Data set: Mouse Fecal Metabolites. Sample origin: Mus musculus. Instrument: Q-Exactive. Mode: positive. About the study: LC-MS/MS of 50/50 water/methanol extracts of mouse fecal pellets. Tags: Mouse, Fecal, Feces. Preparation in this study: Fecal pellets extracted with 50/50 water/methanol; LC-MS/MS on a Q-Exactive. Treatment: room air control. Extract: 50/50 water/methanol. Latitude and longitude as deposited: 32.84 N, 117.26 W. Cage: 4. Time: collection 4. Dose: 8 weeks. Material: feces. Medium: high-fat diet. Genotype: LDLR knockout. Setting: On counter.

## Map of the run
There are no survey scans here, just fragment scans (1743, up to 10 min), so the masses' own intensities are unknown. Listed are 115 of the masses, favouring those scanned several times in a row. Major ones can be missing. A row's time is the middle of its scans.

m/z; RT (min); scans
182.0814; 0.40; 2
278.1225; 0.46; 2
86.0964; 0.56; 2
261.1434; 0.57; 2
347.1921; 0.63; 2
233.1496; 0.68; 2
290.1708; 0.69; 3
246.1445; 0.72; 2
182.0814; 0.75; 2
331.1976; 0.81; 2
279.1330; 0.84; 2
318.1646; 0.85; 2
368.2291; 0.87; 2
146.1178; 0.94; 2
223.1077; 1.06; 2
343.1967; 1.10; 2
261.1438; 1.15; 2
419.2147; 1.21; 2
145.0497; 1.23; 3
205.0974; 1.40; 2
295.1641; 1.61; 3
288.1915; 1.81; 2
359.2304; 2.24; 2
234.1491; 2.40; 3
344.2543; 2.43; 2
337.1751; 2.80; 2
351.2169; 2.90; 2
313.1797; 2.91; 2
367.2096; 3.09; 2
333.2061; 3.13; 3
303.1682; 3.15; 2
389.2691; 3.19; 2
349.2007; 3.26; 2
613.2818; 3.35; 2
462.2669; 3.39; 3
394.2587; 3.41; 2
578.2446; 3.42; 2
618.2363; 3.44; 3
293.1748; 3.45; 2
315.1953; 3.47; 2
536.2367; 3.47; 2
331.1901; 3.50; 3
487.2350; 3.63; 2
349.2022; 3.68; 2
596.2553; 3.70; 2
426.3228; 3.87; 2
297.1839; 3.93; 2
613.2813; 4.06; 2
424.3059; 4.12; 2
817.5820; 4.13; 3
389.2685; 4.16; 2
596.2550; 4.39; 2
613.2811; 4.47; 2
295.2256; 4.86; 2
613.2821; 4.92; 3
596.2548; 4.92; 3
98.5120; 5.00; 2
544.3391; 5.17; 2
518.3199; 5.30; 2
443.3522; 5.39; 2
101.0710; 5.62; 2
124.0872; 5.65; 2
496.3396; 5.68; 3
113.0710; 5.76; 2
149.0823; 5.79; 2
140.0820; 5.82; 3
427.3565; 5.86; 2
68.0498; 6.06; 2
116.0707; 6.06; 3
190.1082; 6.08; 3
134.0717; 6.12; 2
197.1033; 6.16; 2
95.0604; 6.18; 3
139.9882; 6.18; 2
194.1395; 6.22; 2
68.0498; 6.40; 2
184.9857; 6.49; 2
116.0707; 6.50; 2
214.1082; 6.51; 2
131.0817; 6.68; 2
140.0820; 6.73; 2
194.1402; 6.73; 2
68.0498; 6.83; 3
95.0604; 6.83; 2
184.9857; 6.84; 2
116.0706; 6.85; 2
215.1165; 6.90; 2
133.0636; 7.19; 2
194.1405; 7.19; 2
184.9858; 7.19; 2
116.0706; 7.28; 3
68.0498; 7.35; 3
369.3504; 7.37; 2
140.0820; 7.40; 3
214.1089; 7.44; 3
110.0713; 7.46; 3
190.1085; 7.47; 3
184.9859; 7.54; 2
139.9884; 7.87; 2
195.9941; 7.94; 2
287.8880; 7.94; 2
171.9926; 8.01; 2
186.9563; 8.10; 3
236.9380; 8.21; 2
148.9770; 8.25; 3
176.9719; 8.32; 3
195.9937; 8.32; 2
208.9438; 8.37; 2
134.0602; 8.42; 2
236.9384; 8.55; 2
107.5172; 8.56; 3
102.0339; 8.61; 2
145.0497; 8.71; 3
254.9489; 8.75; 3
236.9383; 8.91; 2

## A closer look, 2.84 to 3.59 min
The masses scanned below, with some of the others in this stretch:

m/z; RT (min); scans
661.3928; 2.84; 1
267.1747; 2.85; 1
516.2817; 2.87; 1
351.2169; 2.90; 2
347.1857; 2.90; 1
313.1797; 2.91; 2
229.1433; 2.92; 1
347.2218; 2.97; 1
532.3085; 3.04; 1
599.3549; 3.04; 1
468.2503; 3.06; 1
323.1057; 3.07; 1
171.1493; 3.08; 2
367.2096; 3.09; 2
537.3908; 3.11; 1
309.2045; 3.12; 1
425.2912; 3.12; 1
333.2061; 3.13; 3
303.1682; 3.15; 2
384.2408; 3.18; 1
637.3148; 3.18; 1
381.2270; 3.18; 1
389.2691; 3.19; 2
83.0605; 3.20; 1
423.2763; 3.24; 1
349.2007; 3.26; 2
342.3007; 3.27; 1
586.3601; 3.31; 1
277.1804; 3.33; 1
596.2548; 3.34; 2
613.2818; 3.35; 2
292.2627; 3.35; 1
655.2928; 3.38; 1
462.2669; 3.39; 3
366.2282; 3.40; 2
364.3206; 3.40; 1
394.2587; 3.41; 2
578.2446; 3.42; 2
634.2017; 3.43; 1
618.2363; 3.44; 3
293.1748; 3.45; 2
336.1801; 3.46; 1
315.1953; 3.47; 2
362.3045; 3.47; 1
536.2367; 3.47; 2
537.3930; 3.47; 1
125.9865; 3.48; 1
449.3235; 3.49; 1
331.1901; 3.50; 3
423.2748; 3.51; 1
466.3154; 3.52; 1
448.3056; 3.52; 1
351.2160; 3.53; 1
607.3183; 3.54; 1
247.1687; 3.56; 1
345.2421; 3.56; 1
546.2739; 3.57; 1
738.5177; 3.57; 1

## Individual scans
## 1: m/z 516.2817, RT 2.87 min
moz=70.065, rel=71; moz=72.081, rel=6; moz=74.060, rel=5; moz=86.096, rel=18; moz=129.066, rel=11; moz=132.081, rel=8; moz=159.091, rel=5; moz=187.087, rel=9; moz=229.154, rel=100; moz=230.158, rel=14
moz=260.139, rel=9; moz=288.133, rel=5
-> Likely formula C26H37N5O6 ([M+H]+, ion C26H38N5O6+). Estimated probability 0.97.
Chance of each structure for C26H37N5O6 [M+H]+: CCC(C)C(NC(=O)C1CCCN1C(=O)C(Cc1c[nH]c2ccccc12)NC(=O)C(N)C(C)O)C(=O)O (in silico) (0.09); CC(C)CC(NC(=O)C1CCCN1C(=O)C(Cc1c[nH]c2ccccc12)NC(=O)C(N)C(C)O)C(=O)O (in silico) (0.04); other (0.87)
Peak assignments: 288.133: C15H18N3O3+; 260.139: C14H18N3O2+; 229.154: C11H21N2O3+; 187.087: C11H11N2O+; 159.091: C10H11N2+; 132.081: C9H10N+; 129.066: C5H9N2O2+; 86.096: C5H12N+; 74.060: C3H8NO+; 72.081: C4H10N+; 70.065: C4H8N+

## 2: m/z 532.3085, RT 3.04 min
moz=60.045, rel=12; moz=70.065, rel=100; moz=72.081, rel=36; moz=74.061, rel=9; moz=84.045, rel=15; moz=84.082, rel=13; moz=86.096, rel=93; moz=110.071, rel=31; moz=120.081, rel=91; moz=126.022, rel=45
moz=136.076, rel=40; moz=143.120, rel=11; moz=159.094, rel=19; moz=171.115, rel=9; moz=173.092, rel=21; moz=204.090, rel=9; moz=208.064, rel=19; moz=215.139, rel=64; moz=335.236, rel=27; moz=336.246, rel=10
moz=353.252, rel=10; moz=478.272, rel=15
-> Fragments with one fitting formula: 120.081 C8H10N+, 86.096 C5H12N+, 84.082 C5H10N+, 84.045 C4H6NO+, 74.061 C3H8NO+, 72.081 C4H10N+, 70.065 C4H8N+, 60.045 C2H6NO+.

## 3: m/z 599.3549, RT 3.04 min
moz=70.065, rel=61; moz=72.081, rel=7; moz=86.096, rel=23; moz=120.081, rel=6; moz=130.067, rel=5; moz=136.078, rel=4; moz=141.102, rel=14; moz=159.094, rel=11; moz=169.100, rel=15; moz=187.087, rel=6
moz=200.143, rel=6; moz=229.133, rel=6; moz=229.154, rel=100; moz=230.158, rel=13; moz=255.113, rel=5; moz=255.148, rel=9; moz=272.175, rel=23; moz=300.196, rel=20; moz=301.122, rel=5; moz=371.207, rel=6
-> Likely formula C31H46N6O6 ([M+H]+, ion C31H47N6O6+). Estimated probability 0.98. Class: Polypeptides.
Peak assignments: 371.207: C20H27N4O3+; 301.122: C21H17O2+; 300.196: C19H26NO2+; 272.175: C16H22N3O+; 255.148: C16H19N2O+; 255.113: C15H15N2O2+; 229.154: C11H21N2O3+; 229.133: C14H17N2O+; 200.143: C14H18N+; 187.087: C11H11N2O+; 141.102: C7H13N2O+; 120.081: C8H10N+; 86.096: C5H12N+; 72.081: C4H10N+; 70.065: C4H8N+

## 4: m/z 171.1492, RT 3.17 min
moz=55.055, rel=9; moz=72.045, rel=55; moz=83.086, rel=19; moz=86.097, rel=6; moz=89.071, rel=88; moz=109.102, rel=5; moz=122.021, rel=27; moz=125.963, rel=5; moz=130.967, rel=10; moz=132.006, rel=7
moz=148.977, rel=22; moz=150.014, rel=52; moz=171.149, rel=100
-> [M+H]+ of C9H18N2O; best candidate, uncertain: 3-Cyclohexyl-1,1-dimethylurea, CN(C)C(=O)NC1CCCCC1. Estimated probability 0.62.
Chance of each structure for C9H18N2O [M+H]+: 3-Cyclohexyl-1,1-dimethylurea, CN(C)C(=O)NC1CCCCC1 (0.62); other (0.38)
Peak assignments: 171.149: C9H19N2O+ precursor; 109.102: C8H13+ (loss of CH6N2O); 89.071: C3H9N2O+ (loss of C6H10); 86.097: C5H12N+ (loss of C4H7NO); 83.086: C6H11+ (loss of C3H8N2O); 72.045: C3H6NO+ (loss of C6H13N); 55.055: C4H7+ (loss of C5H12N2O)

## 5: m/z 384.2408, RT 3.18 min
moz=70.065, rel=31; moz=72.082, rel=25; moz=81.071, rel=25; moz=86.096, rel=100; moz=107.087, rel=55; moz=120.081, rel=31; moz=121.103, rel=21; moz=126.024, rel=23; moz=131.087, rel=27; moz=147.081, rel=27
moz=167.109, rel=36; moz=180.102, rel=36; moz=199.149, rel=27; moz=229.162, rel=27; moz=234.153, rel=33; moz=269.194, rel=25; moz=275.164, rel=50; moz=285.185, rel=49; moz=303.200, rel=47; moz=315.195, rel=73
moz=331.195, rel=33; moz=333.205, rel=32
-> Ion formula C20H34NO6+; adduct and structure open.

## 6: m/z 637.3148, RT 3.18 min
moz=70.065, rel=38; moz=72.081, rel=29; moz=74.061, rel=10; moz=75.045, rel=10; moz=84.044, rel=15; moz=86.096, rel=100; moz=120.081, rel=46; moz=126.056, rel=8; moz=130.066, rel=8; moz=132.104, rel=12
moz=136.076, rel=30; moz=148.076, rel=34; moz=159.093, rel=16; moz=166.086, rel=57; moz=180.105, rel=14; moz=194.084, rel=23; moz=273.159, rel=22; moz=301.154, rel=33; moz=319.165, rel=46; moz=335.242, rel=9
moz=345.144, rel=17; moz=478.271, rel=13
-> Fragments with one fitting formula: 126.056 C6H8NO2+, 120.081 C8H10N+, 86.096 C5H12N+, 84.044 C4H6NO+, 75.045 C3H7O2+, 74.061 C3H8NO+, 72.081 C4H10N+, 70.065 C4H8N+.

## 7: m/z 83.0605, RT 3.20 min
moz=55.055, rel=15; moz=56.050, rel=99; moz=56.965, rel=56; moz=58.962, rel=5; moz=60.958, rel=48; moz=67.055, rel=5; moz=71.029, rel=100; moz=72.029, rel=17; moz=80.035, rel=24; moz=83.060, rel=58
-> Ion formula C4H7N2+; adduct and structure open. A better scan would help confirm this. Some main peaks are unassigned, so the spectrum may be mixed.

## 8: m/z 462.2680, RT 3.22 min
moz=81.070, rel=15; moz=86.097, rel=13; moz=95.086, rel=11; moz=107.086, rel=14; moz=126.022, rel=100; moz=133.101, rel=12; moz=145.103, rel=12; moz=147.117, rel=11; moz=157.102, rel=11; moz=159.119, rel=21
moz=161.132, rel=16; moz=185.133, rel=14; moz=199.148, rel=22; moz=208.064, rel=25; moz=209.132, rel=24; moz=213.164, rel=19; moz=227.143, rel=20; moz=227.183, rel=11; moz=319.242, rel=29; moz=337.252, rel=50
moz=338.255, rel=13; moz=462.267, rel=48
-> Tentative composition C26H40NO4S+. Estimated probability 0.64.
Peak assignments: 462.267: C26H40NO4S+ precursor; 337.252: C24H33O+ (loss of C2H7NO3S); 319.242: C24H31+; 227.183: C14H27S+; 227.143: C16H19O+; 213.164: C16H21+; 209.132: C16H17+; 208.064: C7H14NO4S+; 199.148: C15H19+; 185.133: C14H17+; 161.132: C12H17+; 157.102: C12H13+; 147.117: C11H15+; 133.101: C10H13+; 126.022: C2H8NO3S+; 107.086: C8H11+; 95.086: C7H11+; 86.097: C5H12N+; 81.070: C6H9+

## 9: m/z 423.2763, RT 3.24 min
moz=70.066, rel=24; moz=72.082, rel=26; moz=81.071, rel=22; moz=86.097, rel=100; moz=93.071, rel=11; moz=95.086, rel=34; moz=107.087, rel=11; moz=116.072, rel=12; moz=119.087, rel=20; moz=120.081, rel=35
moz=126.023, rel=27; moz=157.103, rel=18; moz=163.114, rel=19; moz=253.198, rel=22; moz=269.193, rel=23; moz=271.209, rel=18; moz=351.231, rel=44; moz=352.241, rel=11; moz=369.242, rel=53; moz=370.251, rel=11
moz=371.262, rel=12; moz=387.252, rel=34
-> Fragments with one fitting formula: 120.081 C8H10N+, 116.072 C5H10NO2+, 107.087 C8H11+, 95.086 C7H11+, 93.071 C7H9+, 86.097 C5H12N+, 81.071 C6H9+, 72.082 C4H10N+, 70.066 C4H8N+.

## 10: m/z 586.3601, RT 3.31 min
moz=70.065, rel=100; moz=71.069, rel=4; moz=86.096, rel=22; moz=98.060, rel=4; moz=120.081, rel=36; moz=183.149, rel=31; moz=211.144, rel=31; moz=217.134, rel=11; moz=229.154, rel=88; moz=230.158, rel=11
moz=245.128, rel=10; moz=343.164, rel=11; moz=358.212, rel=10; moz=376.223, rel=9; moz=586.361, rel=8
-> Likely formula C31H47N5O6 ([M+H]+, ion C31H48N5O6+). Estimated probability 0.98.
Peak assignments: 586.361: C31H48N5O6+ precursor; 376.223: C20H30N3O4+; 358.212: C20H28N3O3+; 343.164: C19H23N2O4+; 245.128: C14H17N2O2+; 229.154: C11H21N2O3+; 217.134: C13H17N2O+; 211.144: C11H19N2O2+; 183.149: C10H19N2O+; 120.081: C8H10N+; 98.060: C5H8NO+; 86.096: C5H12N+; 70.065: C4H8N+

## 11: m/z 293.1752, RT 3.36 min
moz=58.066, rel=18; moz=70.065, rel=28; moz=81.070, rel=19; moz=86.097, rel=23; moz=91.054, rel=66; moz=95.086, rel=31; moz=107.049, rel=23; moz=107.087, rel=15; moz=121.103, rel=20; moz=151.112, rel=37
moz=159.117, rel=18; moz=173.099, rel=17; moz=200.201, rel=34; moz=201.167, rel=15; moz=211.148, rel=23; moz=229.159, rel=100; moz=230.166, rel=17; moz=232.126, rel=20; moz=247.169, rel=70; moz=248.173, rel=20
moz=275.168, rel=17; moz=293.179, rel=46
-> Mass differences fit CH2O2 to 247.169, CH2O2 + H2O to 229.159. Fragments with one fitting formula: 159.117 C12H15+, 95.086 C7H11+, 91.054 C7H7+, 86.097 C5H12N+, 81.070 C6H9+, 70.065 C4H8N+, 58.066 C3H8N+.

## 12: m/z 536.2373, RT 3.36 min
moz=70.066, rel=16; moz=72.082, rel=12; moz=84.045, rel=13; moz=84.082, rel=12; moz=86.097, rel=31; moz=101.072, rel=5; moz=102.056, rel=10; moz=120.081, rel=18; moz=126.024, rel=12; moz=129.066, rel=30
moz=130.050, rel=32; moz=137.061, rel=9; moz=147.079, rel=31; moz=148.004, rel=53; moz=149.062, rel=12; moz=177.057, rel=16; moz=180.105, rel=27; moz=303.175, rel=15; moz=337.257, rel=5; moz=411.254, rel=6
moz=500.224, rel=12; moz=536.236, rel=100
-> Tentative composition C21H38N5O9S+. This spectrum alone may not be enough to confirm it. Estimated probability 0.60.
Peak assignments: 536.236: C21H38N5O9S+ precursor; 303.175: C14H27N2O3S+; 180.105: C7H18NO2S+; 147.079: C8H9N3+•; 137.061: C8H9O2+; 130.050: C5H8NO3+; 129.066: C5H9N2O2+; 126.024: C5H6N2S+•; 120.081: C8H10N+; 102.056: C4H8NO2+; 101.072: C4H9N2O+; 86.097: C5H12N+; 84.082: C5H10N+; 84.045: C4H6NO+; 72.082: C4H10N+; 70.066: C4H8N+

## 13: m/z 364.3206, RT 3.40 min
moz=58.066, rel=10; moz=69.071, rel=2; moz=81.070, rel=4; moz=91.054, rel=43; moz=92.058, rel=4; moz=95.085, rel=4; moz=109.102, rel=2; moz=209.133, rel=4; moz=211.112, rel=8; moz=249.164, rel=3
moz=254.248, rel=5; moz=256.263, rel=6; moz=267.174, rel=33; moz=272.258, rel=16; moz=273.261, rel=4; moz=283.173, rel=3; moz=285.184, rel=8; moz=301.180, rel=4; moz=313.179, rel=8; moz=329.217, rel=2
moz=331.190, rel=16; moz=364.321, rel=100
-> Ion formula C23H42NO2+; adduct and structure open.

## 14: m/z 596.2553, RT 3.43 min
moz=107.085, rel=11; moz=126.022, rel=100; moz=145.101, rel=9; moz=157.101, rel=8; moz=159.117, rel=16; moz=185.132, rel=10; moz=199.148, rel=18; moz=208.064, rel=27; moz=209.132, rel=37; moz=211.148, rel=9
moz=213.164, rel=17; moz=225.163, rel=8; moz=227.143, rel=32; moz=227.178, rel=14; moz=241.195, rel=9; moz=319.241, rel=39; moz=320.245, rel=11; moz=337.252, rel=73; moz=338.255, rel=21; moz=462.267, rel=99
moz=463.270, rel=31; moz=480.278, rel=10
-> Tentatively 3-Sulfocholyltaurine, CC(CCC(=O)NCCS(=O)(=O)O)C1CCC2C3C(O)CC4CC(OS(=O)(=O)O)CCC4(C)C3CC(O)C12C or a related isomer (C26H45NO10S2, [M+H]+). Estimated probability 0.52.
Chance of each structure for C26H45NO10S2 [M+H]+: 3-Sulfocholyltaurine, CC(CCC(=O)NCCS(=O)(=O)O)C1CCC2C3C(O)CC4CC(OS(=O)(=O)O)CCC4(C)C3CC(O)C12C (0.40); CC(CCC(=O)NCCS(=O)(=O)O)C1CCC2C3C(OS(=O)(=O)O)CC4CC(O)CCC4(C)C3CC(O)C12C (0.13); CC(CCC(=O)NCCS(=O)(=O)O)C1CCC2C3C(OS(=O)(=O)O)C(O)C4CC(O)CCC4(C)C3CCC12C (0.06); other (0.41)
Peak assignments: 480.278: C22H42NO10+ (loss of C4H4S2); 462.267: C22H40NO9+ (loss of C4H6OS2); 337.252: C24H33O+; 319.241: C24H31+; 241.195: C18H25+; 227.178: C17H23+; 227.143: C16H19O+; 225.163: C17H21+; 213.164: C16H21+; 211.148: C16H19+; 209.132: C16H17+; 208.064: C7H14NO4S+; 199.148: C15H19+; 185.132: C14H17+; 159.117: C12H15+; 157.101: C12H13+; 145.101: C11H13+; 126.022: C2H8NO3S+; 107.085: C8H11+

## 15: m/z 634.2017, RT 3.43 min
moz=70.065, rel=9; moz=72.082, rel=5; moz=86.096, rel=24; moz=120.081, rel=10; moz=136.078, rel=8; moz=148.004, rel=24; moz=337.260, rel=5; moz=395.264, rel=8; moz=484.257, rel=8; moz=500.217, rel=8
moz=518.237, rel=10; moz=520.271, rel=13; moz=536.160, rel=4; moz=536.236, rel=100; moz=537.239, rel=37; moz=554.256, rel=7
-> Fragments with one fitting formula: 120.081 C8H10N+, 86.096 C5H12N+, 70.065 C4H8N+.

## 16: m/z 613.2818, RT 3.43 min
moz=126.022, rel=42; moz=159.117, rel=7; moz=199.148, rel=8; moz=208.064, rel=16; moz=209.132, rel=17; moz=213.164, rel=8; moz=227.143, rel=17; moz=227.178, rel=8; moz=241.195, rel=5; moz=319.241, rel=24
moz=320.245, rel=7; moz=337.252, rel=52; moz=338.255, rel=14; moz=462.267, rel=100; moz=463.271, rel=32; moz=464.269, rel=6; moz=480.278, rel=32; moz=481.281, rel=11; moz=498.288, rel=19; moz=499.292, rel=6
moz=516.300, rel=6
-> Comes out with scan 14, and together they fit one molecule, C26H45NO10S2, as [M+H]+ there and [M+NH4]+ here. Tentatively 3-Sulfocholyltaurine, CC(CCC(=O)NCCS(=O)(=O)O)C1CCC2C3C(O)CC4CC(OS(=O)(=O)O)CCC4(C)C3CC(O)C12C or a related isomer (C26H45NO10S2, [M+NH4]+). Estimated probability 0.52. Class: Steroids and steroid derivatives.
Chance of each structure for C26H45NO10S2 [M+NH4]+: 3-Sulfocholyltaurine, CC(CCC(=O)NCCS(=O)(=O)O)C1CCC2C3C(O)CC4CC(OS(=O)(=O)O)CCC4(C)C3CC(O)C12C (0.28); CC(CCC(=O)NCCS(=O)(=O)O)C1CCC2C3C(OS(=O)(=O)O)CC4CC(O)CCC4(C)C3CC(O)C12C (0.14); CC(CCC(=O)NCCS(=O)(=O)O)C1CCC2C3C(O)CC4CC(O)CCC4(C)C3CC(OS(=O)(=O)O)C12C (in silico) (0.03); other (0.55)
Peak assignments: 516.300: C26H46NO7S+ (loss of H3NO3S); 498.288: C23H48NO6S2+ (loss of C3HNO4); 464.269: C22H42NO7S+ (loss of C4H7NO3S); 241.195: C18H25+; 227.178: C17H23+; 227.143: C16H19O+; 213.164: C16H21+; 208.064: C7H14NO4S+; 199.148: C15H19+; 159.117: C12H15+; 126.022: C2H8NO3S+

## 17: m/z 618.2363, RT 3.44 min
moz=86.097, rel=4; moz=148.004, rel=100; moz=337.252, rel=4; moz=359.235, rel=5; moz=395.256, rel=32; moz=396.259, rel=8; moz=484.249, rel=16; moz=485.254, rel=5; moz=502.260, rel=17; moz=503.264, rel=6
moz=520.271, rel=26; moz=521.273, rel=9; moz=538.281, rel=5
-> Tentatively 3-Sulfocholyltaurine, CC(CCC(=O)NCCS(=O)(=O)O)C1CCC2C3C(O)CC4CC(OS(=O)(=O)O)CCC4(C)C3CC(O)C12C or a related isomer (C26H45NO10S2, [M+Na]+). Estimated probability 0.52.
Chance of each structure for C26H45NO10S2 [M+Na]+: 3-Sulfocholyltaurine, CC(CCC(=O)NCCS(=O)(=O)O)C1CCC2C3C(O)CC4CC(OS(=O)(=O)O)CCC4(C)C3CC(O)C12C (0.14); CC(CCC(=O)NCCS(=O)(=O)O)C1CCC2C3C(OS(=O)(=O)O)CC4CC(O)CCC4(C)C3CC(O)C12C (0.09); CC(CCC(=O)NCCS(=O)(=O)O)C1CCC2C3C(OS(=O)(=O)O)C(O)C4CC(O)CCC4(C)C3CCC12C (0.07); other (0.70)
Peak assignments: 538.281: C26H45NNaO7S+ (loss of SO3); 520.271: C26H43NNaO6S+ (loss of H2O4S); 86.097: C5H12N+

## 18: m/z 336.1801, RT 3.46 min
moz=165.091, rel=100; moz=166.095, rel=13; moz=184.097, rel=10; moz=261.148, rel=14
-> Likely formula C18H25NO5 ([M+H]+, ion C18H26NO5+). Estimated probability 0.99.
Chance of each structure for C18H25NO5 [M+H]+: alpha-CEHC glycine, Cc1c(C)c2c(c(C)c1O)CCC(C)(CCC(=O)NCC(=O)O)O2 (0.47); other (0.53)
Peak assignments: 261.148: C16H21O3+ (loss of C2H5NO2); 184.097: C9H14NO3+ (loss of C9H12O2); 165.091: C10H13O2+ (loss of C8H13NO3)

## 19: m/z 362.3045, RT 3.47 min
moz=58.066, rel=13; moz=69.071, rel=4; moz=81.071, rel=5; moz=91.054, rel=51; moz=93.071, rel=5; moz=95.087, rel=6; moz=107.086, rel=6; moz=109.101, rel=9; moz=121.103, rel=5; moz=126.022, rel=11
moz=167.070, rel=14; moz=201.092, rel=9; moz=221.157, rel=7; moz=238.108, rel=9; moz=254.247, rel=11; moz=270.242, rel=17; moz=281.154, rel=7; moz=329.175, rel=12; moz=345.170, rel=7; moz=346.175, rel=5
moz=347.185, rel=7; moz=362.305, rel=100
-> Ion formula C23H40NO2+; adduct and structure open. Estimated probability 0.96.
Peak assignments: 362.305: C23H40NO2+ precursor; 270.242: C16H32NO2+ (loss of C7H8); 254.247: C16H32NO+ (loss of C7H8O); 109.101: C8H13+; 107.086: C8H11+; 95.087: C7H11+; 93.071: C7H9+; 91.054: C7H7+; 81.071: C6H9+; 69.071: C5H9+; 58.066: C3H8N+

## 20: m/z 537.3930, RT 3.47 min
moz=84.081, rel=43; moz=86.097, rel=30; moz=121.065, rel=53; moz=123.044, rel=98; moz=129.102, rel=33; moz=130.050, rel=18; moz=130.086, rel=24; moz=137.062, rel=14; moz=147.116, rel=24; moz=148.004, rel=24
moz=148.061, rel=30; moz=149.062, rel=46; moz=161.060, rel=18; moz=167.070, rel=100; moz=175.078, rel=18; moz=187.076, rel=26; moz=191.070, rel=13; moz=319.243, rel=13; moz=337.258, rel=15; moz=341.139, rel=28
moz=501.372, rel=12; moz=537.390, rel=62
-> Tentatively Lys-CA, CC(CCC(=O)NC(CCCCN)C(=O)O)C1CCC2C3C(O)CC4CC(O)CCC4(C)C3CC(O)C12C or a related isomer (C30H52N2O6, [M+H]+). A better scan would help confirm this. Estimated probability 0.60.
Peak assignments: 537.390: C30H53N2O6+ precursor; 501.372: C30H49N2O4+ (loss of 2 H2O); 337.258: C17H37O6+; 191.070: C11H11O3+; 187.076: C12H11O2+; 167.070: C9H11O3+; 161.060: C10H9O2+; 148.061: C5H10NO4+; 147.116: C11H15+; 130.086: C6H12NO2+; 130.050: C5H8NO3+; 129.102: C6H13N2O+; 123.044: C7H7O2+; 121.065: C8H9O+; 86.097: C5H12N+; 84.081: C5H10N+

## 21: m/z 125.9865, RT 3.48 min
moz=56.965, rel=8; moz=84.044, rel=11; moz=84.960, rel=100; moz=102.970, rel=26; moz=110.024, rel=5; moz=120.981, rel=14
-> Likely calcium adduct ion: CaC3H4NO2+. Estimated probability 0.65.

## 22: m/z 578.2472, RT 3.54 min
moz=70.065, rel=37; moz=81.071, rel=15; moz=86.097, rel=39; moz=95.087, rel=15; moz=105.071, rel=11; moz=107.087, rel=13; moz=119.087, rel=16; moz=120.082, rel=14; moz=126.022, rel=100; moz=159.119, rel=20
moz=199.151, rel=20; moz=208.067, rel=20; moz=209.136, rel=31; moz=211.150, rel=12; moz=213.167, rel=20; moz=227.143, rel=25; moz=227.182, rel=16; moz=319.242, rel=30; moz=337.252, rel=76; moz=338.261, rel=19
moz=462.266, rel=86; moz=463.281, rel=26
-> Tentatively 3-Sulfocholyltaurine, CC(CCC(=O)NCCS(=O)(=O)O)C1CCC2C3C(O)CC4CC(OS(=O)(=O)O)CCC4(C)C3CC(O)C12C or a related isomer (C26H45NO10S2, [M+H-H2O]+). Estimated probability 0.52.
Chance of each structure: 3-Sulfocholyltaurine, CC(CCC(=O)NCCS(=O)(=O)O)C1CCC2C3C(O)CC4CC(OS(=O)(=O)O)CCC4(C)C3CC(O)C12C as [M+H-H2O]+ (0.20); CC(CCC(=O)NCCS(=O)(=O)O)C1CCC2C3C(OS(=O)(=O)O)CC4CC(O)CCC4(C)C3CC(O)C12C as [M+H-H2O]+ (0.07); CC(CCC(=O)NCCS(=O)(=O)O)C1CCC2C3C(O)C=C4CC(OS(=O)(=O)O)CCC4(C)C3CCC12C as [M+H]+ (0.06); other (0.67)
Peak assignments: 337.252: C24H33O+; 319.242: C24H31+; 227.182: C14H27S+; 227.143: C16H19O+; 213.167: C13H25S+; 211.150: C13H23S+; 209.136: C13H21S+; 199.151: C12H23S+; 126.022: C2H8NO3S+; 119.087: C9H11+; 107.087: C8H11+; 105.071: C8H9+; 95.087: C7H11+; 86.097: C5H12N+; 81.071: C6H9+; 70.065: C4H8N+

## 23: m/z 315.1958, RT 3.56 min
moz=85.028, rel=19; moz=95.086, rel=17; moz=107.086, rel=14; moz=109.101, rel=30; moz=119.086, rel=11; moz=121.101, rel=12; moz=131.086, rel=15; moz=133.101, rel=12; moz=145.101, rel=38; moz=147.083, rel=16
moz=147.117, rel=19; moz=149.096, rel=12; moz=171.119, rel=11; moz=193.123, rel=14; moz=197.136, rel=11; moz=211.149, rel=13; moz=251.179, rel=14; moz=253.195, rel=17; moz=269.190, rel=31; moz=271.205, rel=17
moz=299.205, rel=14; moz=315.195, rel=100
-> Mass differences fit CO2 to 271.205, CH2O2 to 269.190, CH2O2 + H2O to 251.179. Fragments with one fitting formula: 147.117 C11H15+, 145.101 C11H13+, 133.101 C10H13+, 131.086 C10H11+, 121.101 C9H13+, 119.086 C9H11+, 109.101 C8H13+, 107.086 C8H11+, 95.086 C7H11+, 85.028 C4H5O2+.

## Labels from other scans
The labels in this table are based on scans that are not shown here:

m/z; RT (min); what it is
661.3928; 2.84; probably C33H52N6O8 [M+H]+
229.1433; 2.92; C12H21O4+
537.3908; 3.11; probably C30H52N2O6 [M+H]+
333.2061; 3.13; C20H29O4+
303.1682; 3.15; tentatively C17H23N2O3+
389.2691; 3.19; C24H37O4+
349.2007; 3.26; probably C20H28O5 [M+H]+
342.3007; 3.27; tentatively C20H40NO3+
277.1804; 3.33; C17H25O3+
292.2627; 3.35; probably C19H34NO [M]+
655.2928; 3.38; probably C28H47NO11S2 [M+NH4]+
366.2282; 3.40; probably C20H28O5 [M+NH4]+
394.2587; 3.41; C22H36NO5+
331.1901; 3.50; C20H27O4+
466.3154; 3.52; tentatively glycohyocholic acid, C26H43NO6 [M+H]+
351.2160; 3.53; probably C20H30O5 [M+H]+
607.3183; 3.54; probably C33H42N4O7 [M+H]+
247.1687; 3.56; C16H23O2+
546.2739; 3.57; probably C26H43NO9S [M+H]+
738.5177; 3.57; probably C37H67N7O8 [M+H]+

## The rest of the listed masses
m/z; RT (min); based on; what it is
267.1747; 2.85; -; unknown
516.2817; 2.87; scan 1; probably C26H37N5O6 [M+H]+
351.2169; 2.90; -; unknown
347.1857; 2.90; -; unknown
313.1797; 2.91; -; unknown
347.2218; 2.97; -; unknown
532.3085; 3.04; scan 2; unknown
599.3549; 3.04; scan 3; probably C31H46N6O6 [M+H]+
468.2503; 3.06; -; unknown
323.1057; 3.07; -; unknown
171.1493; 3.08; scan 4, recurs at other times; tentatively 3-Cyclohexyl-1,1-dimethylurea, C9H18N2O [M+H]+ (perhaps background, or a peak's tail)
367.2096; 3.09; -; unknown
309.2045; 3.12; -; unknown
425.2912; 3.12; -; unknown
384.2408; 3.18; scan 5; probably C20H34NO6+
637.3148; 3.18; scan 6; unknown
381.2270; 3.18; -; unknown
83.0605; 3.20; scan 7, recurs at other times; probably C4H7N2+ (the spectrum may be mixed) (perhaps background, or a peak's tail)
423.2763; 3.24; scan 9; unknown
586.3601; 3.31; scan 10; probably C31H47N5O6 [M+H]+
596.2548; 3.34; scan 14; tentatively 3-Sulfocholyltaurine or an isomer, C26H45NO10S2 [M+H]+
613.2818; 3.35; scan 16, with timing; probably [M+NH4]+ of the molecule that gives 596.2548 (tentatively 3-Sulfocholyltaurine or an isomer)
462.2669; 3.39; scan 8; tentatively C26H40NO4S+
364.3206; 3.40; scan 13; probably C23H42NO2+
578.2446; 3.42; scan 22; tentatively 3-Sulfocholyltaurine or an isomer, C26H45NO10S2 [M+H-H2O]+
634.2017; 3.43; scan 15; unknown
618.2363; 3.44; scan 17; tentatively 3-Sulfocholyltaurine or an isomer, C26H45NO10S2 [M+Na]+
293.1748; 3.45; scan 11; unknown
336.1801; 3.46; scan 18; probably C18H25NO5 [M+H]+
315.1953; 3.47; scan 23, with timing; probably [M+H-2H2O]+ of the molecule that gives 351.2160 (C20H30O5)
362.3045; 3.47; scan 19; C23H40NO2+
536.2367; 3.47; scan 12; tentatively C21H38N5O9S+
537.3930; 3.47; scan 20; tentatively Lys-CA or an isomer, C30H52N2O6 [M+H]+
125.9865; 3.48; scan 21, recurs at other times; probably a calcium adduct ion (perhaps background, or a peak's tail)
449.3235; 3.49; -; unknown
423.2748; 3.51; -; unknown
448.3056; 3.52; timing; probably [M+H-H2O]+ of the molecule that gives 466.3154 (tentatively glycohyocholic acid)
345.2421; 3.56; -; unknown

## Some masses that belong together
- At 3.34 min, 2 masses probably come from one molecule, tentatively 3-Sulfocholyltaurine or an isomer (C26H45NO10S2): 596.2548 [M+H]+ and 613.2818 [M+NH4]+.
- At 3.52 min, 2 masses probably come from one molecule, tentatively glycohyocholic acid (C26H43NO6): 466.3154 [M+H]+ and 448.3056 [M+H-H2O]+.
- At 3.53 min, 2 masses probably come from one molecule, C20H30O5: 351.2160 [M+H]+ and 315.1953 [M+H-2H2O]+.